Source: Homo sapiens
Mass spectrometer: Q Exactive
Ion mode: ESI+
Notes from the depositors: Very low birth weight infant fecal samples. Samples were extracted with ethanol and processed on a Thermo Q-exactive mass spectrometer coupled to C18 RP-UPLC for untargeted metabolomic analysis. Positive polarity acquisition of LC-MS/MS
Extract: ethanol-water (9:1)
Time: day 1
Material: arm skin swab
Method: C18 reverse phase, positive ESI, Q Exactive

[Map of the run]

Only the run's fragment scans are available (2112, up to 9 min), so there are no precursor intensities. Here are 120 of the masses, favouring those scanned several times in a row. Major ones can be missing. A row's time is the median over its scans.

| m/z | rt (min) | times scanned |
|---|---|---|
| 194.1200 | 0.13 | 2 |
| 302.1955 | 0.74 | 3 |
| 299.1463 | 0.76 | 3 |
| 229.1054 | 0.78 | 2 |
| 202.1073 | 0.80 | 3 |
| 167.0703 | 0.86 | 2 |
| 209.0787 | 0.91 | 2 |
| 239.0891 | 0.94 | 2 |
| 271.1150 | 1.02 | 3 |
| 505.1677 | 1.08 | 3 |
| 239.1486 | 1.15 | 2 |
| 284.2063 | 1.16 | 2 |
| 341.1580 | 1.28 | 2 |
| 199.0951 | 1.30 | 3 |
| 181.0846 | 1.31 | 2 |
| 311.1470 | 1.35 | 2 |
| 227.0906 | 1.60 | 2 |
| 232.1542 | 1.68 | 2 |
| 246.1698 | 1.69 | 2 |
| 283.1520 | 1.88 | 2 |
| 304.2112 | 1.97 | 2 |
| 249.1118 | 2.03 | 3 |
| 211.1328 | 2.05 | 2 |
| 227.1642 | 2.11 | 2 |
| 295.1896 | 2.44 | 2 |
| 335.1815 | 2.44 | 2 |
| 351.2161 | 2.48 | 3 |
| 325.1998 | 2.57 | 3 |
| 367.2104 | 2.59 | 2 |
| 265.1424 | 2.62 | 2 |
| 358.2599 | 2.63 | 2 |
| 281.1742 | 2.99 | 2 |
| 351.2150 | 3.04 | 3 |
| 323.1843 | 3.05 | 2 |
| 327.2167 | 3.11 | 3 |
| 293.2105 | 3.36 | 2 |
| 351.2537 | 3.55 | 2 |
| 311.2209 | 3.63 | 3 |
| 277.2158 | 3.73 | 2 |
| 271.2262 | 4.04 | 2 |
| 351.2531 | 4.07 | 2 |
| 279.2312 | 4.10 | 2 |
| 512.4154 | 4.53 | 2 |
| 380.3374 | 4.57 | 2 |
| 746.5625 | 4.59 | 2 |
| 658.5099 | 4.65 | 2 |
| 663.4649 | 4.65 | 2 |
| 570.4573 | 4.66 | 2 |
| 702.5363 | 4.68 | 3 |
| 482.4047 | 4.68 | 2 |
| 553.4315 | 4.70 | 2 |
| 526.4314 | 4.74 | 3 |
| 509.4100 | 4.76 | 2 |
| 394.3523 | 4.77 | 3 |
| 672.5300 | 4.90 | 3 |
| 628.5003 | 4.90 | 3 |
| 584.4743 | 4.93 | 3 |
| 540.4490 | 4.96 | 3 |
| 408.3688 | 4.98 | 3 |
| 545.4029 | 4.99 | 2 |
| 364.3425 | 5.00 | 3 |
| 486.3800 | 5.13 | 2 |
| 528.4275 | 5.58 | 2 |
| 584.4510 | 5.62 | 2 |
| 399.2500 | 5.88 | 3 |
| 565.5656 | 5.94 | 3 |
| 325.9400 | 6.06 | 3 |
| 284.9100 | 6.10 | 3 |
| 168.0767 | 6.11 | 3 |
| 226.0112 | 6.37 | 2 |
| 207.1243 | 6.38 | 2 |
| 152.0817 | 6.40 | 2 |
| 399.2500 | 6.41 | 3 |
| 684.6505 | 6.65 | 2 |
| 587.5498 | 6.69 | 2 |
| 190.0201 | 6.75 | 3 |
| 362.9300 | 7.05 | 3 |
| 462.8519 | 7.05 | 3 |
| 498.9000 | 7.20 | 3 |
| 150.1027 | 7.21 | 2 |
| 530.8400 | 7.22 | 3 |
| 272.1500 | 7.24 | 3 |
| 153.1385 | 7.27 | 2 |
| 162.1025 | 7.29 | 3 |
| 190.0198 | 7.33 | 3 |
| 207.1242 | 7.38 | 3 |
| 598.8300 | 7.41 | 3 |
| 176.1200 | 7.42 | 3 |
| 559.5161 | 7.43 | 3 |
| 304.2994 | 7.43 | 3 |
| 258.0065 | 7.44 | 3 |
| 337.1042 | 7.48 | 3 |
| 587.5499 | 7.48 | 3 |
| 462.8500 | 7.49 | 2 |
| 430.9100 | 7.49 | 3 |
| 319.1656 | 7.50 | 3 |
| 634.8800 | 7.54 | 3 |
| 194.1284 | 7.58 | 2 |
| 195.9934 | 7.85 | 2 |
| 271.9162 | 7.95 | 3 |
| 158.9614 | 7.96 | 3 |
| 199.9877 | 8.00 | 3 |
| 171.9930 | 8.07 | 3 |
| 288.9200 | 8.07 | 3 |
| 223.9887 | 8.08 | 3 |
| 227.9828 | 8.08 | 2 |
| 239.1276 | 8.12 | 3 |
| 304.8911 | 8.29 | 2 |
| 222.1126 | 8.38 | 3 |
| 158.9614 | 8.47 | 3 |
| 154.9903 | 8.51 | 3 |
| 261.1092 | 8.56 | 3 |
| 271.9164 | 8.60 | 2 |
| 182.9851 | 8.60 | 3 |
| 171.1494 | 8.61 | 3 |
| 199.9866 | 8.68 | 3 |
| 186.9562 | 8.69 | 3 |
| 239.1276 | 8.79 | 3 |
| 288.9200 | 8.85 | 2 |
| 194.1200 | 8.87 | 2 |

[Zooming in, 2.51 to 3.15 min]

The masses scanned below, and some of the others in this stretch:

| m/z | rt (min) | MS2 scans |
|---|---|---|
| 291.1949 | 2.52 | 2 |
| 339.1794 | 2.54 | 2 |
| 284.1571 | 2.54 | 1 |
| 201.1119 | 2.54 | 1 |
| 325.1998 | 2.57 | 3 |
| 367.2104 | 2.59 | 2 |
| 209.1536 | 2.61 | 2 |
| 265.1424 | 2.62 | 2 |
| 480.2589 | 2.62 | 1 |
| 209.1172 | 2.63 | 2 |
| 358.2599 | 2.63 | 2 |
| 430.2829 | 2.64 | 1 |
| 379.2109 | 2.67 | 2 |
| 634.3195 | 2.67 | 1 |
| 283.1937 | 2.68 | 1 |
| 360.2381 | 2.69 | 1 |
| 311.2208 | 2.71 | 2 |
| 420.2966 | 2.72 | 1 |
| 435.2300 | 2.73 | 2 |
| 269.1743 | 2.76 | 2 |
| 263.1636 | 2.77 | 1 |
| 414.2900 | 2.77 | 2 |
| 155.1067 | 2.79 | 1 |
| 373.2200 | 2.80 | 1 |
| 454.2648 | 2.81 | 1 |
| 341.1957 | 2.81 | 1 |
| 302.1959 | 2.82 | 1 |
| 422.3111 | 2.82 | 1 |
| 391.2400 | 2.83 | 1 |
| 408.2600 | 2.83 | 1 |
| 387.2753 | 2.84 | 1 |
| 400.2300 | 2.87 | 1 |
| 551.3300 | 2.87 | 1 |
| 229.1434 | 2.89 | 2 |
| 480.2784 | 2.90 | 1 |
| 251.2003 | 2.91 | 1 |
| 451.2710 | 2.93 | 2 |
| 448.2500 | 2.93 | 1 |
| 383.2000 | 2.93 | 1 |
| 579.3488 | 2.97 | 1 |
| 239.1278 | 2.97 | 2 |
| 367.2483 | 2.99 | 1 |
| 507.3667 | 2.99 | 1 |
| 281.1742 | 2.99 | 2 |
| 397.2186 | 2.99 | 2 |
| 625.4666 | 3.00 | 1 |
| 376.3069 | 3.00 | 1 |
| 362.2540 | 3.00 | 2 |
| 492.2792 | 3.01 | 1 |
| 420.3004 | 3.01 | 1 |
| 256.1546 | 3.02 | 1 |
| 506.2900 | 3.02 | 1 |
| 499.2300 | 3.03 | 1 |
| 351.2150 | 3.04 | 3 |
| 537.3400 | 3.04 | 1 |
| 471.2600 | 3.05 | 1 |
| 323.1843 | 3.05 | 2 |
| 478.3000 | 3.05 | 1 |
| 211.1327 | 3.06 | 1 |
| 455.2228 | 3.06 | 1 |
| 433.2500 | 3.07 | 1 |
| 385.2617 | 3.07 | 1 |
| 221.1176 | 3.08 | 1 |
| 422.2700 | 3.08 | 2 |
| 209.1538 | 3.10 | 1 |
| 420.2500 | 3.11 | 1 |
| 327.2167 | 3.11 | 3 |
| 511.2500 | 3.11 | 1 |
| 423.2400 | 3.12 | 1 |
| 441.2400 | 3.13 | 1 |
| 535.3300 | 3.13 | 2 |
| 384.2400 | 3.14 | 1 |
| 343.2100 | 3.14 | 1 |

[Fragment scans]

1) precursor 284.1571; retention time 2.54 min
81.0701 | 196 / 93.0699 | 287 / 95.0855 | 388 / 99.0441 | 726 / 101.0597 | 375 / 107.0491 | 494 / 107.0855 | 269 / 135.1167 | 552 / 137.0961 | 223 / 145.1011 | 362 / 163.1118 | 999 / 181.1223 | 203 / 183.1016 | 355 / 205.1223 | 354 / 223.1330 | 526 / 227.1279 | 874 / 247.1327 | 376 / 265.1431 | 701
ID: Low-mass fragments fit 95.0855 C7H11+, 81.0701 C6H9+. Formula: undetermined. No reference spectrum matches.

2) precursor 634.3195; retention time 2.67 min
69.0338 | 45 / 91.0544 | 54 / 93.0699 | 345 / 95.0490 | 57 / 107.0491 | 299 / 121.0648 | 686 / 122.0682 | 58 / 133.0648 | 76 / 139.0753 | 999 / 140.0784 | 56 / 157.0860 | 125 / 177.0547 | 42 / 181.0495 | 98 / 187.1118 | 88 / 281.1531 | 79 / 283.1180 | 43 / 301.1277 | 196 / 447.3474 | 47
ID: Fragment formulas: 301.1277 C14H21O7+, 157.0860 C8H13O3+, 139.0753 C8H11O2+, 121.0648 C8H9O+, 107.0491 C7H7O+, 93.0699 C7H9+. C33H48NO11+; most likely C33H44O11 as [M+NH4]+. No structure assigned.

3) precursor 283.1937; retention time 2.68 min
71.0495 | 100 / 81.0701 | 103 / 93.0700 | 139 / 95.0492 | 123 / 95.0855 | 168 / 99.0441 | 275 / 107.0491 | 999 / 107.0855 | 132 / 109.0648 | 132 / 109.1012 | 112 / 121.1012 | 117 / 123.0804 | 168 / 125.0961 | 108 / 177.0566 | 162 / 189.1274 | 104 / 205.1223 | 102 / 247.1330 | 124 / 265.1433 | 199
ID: Low-mass fragments fit 109.1012 C8H13+, 107.0855 C8H11+, 95.0855 C7H11+, 93.0700 C7H9+, 81.0701 C6H9+. Formula: undetermined. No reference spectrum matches.

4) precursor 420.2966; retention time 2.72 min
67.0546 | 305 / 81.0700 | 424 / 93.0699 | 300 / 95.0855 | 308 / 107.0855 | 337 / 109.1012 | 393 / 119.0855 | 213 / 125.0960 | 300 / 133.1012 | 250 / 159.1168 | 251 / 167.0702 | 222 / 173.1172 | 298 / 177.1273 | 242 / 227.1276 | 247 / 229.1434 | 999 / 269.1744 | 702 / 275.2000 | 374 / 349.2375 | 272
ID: Peaks explained: 229.1434 C12H21O4+, 81.0700 C6H9+. C21H42NO7+; most likely C21H38O7 as [M+NH4]+. No structure assigned.

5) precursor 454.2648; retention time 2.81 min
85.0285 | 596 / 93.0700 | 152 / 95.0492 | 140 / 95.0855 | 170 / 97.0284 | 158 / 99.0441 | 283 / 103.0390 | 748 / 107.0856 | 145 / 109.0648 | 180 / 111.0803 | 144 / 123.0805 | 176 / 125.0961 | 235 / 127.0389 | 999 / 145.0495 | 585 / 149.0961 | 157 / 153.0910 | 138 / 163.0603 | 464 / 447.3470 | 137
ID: C20H40NO10+; most likely C20H36O10 as [M+NH4]+. No structure assigned.

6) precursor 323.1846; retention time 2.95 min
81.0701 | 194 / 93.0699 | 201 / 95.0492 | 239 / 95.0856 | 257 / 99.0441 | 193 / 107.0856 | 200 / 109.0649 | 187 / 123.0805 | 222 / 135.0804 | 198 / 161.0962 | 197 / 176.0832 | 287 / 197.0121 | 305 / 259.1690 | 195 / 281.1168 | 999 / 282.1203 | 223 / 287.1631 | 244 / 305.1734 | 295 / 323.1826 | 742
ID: Losses from the precursor: H2O to 305.1734, 2 H2O to 287.1631, CH2O2 + H2O to 259.1690. Low-mass fragments fit 107.0856 C8H11+, 95.0856 C7H11+, 93.0699 C7H9+, 81.0701 C6H9+. Formula: undetermined. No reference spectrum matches.

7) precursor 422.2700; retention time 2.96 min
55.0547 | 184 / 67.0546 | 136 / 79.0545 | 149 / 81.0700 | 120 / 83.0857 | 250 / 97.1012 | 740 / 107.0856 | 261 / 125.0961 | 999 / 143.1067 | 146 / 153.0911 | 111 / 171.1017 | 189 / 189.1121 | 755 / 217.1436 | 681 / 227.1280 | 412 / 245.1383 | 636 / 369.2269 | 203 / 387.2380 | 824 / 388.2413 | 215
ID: Low-mass fragments fit 107.0856 C8H11+, 97.1012 C7H13+, 83.0857 C6H11+, 79.0545 C6H7+, 55.0547 C4H7+. Formula: undetermined. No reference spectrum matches.

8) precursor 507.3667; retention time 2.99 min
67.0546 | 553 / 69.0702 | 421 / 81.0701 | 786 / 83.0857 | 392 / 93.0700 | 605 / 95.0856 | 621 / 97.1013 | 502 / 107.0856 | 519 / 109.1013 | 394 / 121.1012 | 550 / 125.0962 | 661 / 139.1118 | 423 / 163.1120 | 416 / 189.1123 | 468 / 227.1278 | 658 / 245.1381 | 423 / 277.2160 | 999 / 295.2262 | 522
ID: Assigned product ions: 277.2160 C18H29O2+, 81.0701 C6H9+. C30H51O6+; most likely C30H50O6 as [M+H]+. No structure assigned.

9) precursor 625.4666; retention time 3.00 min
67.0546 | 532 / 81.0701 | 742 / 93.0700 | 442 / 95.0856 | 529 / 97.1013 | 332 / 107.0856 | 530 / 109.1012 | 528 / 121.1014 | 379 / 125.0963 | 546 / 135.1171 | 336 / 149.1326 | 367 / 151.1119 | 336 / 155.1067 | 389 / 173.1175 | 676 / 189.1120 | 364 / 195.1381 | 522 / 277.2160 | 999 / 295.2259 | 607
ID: Fragments: 277.2160 C18H29O2+, 81.0701 C6H9+. The ion is C36H65O8+.

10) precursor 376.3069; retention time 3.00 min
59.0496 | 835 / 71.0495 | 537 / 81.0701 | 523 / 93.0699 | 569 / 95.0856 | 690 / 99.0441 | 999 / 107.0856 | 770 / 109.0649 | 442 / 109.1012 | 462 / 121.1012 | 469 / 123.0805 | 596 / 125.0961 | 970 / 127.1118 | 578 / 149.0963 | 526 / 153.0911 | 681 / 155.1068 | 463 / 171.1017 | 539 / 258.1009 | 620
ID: Ion formula probably C20H42NO5+. This scan alone may not settle the call.

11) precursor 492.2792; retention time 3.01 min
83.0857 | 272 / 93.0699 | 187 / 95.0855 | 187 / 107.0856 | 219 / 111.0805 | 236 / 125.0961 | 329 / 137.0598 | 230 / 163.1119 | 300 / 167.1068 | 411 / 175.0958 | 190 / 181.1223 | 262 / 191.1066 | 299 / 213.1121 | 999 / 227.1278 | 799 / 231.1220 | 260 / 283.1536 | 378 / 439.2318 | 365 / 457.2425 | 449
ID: Losses from the precursor: H2O + NH3 to 457.2425. Assigned product ions: 457.2425 C23H37O9+, 227.1278 C12H19O4+, 213.1121 C11H17O4+. Ion formula probably C23H42NO10+.

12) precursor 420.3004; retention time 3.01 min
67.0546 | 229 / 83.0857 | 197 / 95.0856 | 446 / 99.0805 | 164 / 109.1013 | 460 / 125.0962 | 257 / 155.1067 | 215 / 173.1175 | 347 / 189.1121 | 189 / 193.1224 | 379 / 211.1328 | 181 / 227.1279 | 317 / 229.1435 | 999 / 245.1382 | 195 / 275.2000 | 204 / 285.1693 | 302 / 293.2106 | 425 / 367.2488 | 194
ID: Low-mass fragments fit 173.1175 C9H17O3+, 109.1013 C8H13+, 95.0856 C7H11+, 83.0857 C6H11+, 67.0546 C5H7+. Formula: undetermined. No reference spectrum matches.

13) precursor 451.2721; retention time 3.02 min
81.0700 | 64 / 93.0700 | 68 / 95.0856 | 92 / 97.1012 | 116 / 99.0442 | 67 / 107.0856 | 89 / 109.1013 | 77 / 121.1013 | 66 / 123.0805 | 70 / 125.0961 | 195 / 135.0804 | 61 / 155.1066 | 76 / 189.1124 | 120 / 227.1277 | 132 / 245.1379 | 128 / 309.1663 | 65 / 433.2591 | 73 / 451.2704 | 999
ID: Ion formula probably C21H40NO9+.

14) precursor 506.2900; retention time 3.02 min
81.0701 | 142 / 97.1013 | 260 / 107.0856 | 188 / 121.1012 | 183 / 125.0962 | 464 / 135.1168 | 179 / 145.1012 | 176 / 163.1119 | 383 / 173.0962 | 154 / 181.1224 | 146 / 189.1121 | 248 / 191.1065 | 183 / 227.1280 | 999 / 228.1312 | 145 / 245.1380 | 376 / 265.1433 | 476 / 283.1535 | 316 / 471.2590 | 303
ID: [M+Na]+ of C26H45NO5S; a weak lead is Taurolithocholic acid, CC(CCC(=O)NCCS(=O)(=O)O)C1CCC2C3CCC4CC(O)CCC4(C)C3CCC12C or something close to it. This ion alone may not settle the call.

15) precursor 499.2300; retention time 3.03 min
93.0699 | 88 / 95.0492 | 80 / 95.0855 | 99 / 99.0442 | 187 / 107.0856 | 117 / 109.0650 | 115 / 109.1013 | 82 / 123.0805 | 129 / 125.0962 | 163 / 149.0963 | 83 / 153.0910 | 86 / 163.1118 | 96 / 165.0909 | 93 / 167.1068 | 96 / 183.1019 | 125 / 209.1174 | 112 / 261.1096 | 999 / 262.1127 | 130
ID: C26H36NaO8+; most likely C13H18O4 as [2M+Na]+. No structure assigned. Likely class: Benzene and substituted derivatives. This ion alone may not settle the call.

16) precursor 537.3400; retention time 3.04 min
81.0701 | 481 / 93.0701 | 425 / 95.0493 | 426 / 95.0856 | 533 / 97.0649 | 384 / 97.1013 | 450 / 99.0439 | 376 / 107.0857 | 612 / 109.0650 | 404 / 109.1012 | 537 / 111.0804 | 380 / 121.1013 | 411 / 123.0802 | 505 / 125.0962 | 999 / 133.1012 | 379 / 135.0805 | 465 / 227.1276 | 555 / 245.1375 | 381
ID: Low-mass fragments fit 109.1012 C8H13+, 107.0857 C8H11+, 97.1013 C7H13+, 95.0856 C7H11+, 81.0701 C6H9+. Formula candidates: C30H49O8+ 0.31. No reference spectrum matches.

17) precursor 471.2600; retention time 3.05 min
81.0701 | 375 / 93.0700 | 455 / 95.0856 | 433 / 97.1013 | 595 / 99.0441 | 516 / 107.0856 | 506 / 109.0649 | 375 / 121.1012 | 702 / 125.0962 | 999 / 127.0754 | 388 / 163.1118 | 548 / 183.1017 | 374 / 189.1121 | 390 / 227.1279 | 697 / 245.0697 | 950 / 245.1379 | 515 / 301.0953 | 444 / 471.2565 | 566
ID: Assigned product ions: 245.1379 C12H21O5+, 227.1279 C12H19O4+, 163.1118 C11H15O+, 107.0856 C8H11+, 99.0441 C5H7O2+, 97.1013 C7H13+. Ion formula probably C24H39O9+.

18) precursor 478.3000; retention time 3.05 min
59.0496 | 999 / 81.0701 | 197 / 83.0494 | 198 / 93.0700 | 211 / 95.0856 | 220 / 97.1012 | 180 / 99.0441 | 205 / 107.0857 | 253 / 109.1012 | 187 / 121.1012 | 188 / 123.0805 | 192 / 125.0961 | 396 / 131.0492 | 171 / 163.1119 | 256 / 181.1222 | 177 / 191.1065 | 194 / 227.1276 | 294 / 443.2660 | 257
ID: Fragment formulas: 443.2660 C23H39O8+, 227.1276 C12H19O4+, 163.1119 C11H15O+, 59.0496 C3H7O+. C23H44NO9+; most likely C23H40O9 as [M+NH4]+. No structure assigned.

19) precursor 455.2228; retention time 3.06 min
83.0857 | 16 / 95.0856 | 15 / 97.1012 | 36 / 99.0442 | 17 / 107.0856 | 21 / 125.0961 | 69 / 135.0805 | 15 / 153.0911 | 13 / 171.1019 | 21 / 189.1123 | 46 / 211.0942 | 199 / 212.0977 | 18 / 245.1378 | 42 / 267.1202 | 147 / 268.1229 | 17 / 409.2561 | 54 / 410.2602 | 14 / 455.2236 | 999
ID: Peaks explained: 267.1202 C12H20NaO5+, 245.1378 C12H21O5+, 211.0942 C9H16NaO4+, 189.1123 C9H17O4+, 107.0856 C8H11+, 97.1012 C7H13+. Ion formula probably C21H36NaO9+.

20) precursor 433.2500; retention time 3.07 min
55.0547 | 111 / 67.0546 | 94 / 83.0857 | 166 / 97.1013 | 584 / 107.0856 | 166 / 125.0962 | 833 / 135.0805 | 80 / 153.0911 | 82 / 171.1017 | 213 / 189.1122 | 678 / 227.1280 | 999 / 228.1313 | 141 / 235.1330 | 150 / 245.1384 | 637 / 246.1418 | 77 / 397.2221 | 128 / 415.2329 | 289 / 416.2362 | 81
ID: Probably not a sample metabolite as such: magnesium adduct ion, MgC18H39N3O5S+.

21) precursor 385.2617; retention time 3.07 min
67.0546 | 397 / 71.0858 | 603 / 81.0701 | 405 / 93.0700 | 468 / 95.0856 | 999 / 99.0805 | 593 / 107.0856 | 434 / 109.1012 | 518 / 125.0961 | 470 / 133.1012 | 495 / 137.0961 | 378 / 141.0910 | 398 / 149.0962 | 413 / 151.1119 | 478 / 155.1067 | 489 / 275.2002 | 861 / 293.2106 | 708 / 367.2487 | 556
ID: Low-mass fragments fit 133.1012 C10H13+, 109.1012 C8H13+, 95.0856 C7H11+, 93.0700 C7H9+, 71.0858 C5H11+. Formula candidates: C22H33N4O2+ 0.28. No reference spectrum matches.

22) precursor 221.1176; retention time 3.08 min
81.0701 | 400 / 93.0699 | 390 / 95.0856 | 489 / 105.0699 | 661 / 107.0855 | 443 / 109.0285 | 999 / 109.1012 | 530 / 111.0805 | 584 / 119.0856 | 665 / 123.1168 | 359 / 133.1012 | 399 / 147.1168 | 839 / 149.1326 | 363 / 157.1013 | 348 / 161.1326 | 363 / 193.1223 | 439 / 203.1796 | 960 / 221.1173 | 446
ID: Comes out with scan 15, and together they fit one molecule, C13H18O4, as [2M+Na]+ there and [M+H-H2O]+ here. That would make the ion C13H17O3+.

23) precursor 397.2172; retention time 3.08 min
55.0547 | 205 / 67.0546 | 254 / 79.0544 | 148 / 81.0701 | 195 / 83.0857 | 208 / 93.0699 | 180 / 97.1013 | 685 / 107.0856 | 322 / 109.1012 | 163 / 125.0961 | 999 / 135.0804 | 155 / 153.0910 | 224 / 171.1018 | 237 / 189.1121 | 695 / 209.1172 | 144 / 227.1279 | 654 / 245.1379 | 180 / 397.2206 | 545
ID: Formula candidates: C18H38O5PS+ 0.59. Top candidate: [M+H]+ of C18H37O5PS. Under C18H38O5PS+: fragment formulas: 153.0910 C9H13O2+, 107.0856 C8H11+, 97.1013 C7H13+, 83.0857 C6H11+, 67.0546 C5H7+, 55.0547 C4H7+. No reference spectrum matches.

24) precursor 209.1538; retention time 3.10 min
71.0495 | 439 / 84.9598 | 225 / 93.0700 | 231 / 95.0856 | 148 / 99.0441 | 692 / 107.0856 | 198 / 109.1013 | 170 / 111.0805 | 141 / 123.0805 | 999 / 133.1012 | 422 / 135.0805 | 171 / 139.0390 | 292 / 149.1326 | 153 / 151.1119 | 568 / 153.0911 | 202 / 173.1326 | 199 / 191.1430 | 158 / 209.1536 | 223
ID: Losses from the precursor: H2O to 191.1430, 2 H2O to 173.1326, C4H8 to 153.0911, C2H4O2 to 149.1326. Assigned product ions: 151.1119 C10H15O+, 133.1012 C10H13+, 99.0441 C5H7O2+, 71.0495 C4H7O+. C13H21O2+; most likely C13H20O2 as [M+H]+. No structure assigned.
Structure candidates for C13H20O2 [M+H]+, most likely first:
- 0.11 CC(=O)C=CC12OC1(C)CCCC2(C)C
- 0.09 3,5,5-trimethyl-4-(3-oxobutyl)cyclohex-2-en-1-one, CC(=O)CCC1C(C)=CC(=O)CC1(C)C
- 0.80 something else

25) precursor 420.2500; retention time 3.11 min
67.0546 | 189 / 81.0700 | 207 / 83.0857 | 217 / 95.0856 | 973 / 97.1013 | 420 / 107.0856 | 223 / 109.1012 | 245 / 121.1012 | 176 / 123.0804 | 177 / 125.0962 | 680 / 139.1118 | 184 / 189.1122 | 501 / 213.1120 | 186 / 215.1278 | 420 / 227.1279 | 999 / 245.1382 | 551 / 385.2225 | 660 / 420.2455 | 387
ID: Low-mass fragments fit 109.1012 C8H13+, 107.0856 C8H11+, 97.1013 C7H13+, 95.0856 C7H11+, 83.0857 C6H11+. Formula candidates: C20H39NO6P+ 0.17; C22H34N3O5+ 0.14. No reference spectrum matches.

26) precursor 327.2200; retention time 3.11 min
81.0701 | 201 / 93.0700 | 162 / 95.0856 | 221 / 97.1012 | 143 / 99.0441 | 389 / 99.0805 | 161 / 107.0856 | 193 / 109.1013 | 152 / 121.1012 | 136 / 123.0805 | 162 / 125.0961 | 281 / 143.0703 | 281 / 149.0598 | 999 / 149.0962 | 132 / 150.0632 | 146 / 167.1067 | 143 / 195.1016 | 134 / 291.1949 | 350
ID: Low-mass fragments fit 109.1013 C8H13+, 107.0856 C8H11+, 95.0856 C7H11+, 93.0700 C7H9+, 81.0701 C6H9+. Formula: undetermined. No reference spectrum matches.

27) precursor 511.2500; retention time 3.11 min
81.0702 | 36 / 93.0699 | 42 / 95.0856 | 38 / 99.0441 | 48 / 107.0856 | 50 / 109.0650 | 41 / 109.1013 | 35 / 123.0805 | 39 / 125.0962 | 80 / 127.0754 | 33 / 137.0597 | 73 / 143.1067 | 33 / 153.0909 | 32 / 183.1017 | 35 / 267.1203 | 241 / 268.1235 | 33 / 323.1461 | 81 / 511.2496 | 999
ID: Ion formula probably C24H40NaO10+.

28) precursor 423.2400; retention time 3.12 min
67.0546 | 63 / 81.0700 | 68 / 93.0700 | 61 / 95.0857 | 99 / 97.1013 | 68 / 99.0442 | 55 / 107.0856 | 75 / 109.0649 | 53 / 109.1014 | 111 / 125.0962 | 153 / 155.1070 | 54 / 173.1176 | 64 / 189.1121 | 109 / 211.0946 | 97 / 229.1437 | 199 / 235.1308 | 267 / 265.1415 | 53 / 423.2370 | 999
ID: Low-mass fragments fit 109.1014 C8H13+, 107.0856 C8H11+, 97.1013 C7H13+, 95.0857 C7H11+, 81.0700 C6H9+. Formula candidates: C24H31N4O3+ 0.16. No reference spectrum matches.

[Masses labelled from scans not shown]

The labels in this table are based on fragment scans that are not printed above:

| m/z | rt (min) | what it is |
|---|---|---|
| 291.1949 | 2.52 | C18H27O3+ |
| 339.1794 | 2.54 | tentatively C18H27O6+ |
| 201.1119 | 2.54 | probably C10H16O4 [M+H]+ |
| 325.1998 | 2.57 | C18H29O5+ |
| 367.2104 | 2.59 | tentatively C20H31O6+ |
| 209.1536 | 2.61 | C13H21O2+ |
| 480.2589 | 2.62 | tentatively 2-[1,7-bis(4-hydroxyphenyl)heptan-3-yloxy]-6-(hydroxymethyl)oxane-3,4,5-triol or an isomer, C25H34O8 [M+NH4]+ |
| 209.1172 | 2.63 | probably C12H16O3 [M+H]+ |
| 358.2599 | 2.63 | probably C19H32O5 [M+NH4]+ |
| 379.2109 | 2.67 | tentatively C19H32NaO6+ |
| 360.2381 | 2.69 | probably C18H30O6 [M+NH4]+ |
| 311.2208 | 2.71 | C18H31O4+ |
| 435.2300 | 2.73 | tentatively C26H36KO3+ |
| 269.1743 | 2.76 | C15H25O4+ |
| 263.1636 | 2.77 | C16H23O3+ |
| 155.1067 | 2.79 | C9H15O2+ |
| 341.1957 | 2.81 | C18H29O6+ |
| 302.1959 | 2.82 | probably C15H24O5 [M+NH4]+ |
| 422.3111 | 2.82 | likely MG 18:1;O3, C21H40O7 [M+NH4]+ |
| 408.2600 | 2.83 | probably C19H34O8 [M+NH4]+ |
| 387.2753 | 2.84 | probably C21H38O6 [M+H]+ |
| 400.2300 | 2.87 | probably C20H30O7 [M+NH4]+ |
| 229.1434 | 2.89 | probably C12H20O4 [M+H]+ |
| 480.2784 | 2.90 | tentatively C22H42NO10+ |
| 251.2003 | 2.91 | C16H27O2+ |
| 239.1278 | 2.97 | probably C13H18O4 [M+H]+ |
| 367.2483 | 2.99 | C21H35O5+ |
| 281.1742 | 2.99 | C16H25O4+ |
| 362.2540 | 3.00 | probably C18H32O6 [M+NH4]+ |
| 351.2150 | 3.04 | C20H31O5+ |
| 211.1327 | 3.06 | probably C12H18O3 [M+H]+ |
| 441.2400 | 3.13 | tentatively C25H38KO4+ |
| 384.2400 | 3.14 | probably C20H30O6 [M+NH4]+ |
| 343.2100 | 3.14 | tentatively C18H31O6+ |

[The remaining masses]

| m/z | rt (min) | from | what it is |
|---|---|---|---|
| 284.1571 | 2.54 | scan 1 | unknown |
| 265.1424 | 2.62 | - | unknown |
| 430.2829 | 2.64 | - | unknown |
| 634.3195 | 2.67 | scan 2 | probably C33H44O11 [M+NH4]+ |
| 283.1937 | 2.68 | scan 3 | unknown |
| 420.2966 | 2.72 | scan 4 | probably C21H38O7 [M+NH4]+ |
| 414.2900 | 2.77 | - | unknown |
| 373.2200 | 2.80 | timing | probably [M+H-H2O]+ of the molecule that gives 408.2600 (C19H34O8) |
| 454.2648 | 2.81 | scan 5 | probably C20H36O10 [M+NH4]+ |
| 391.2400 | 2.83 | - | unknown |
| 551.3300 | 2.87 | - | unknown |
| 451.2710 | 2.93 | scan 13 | perhaps an isotope peak of C21H40NO9+ |
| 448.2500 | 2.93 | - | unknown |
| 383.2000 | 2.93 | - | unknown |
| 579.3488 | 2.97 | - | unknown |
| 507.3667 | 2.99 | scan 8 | probably C30H50O6 [M+H]+ |
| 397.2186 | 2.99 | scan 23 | unknown |
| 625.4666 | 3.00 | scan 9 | C36H65O8+ |
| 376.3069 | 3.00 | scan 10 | tentatively C20H42NO5+ |
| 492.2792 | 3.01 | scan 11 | tentatively C23H42NO10+ |
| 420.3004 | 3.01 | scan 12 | unknown |
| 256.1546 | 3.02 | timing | probably [M+NH4]+ of the molecule that gives 239.1278 (C13H18O4) |
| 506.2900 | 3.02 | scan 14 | tentatively Taurolithocholic acid or an isomer, C26H45NO5S [M+Na]+ |
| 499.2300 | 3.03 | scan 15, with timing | probably C13H18O4 [2M+Na]+, though it may just be [M+K]+ of the molecule that gives 478.3000 (C23H40O9) |
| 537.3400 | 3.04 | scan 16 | unknown |
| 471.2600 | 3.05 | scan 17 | tentatively C24H39O9+ |
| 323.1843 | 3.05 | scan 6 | unknown |
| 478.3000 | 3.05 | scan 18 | probably C23H40O9 [M+NH4]+ |
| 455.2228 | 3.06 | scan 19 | tentatively C21H36NaO9+ |
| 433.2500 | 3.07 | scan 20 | probably a magnesium adduct ion |
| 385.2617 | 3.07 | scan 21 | unknown |
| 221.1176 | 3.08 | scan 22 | C13H17O3+ |
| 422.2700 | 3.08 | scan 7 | unknown |
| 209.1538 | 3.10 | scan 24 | probably C13H20O2 [M+H]+ |
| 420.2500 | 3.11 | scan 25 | unknown |
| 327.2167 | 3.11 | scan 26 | unknown |
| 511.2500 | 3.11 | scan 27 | tentatively C24H40NaO10+ |
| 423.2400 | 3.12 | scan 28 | unknown |
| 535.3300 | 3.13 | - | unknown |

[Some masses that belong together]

- At 2.83 min, 2 masses probably come from one molecule, C19H34O8: 408.2600 [M+NH4]+ and 373.2200 [M+H-H2O]+.
- At 2.97 min, 2 masses probably come from one molecule, C13H18O4: 239.1278 [M+H]+ and 256.1546 [M+NH4]+.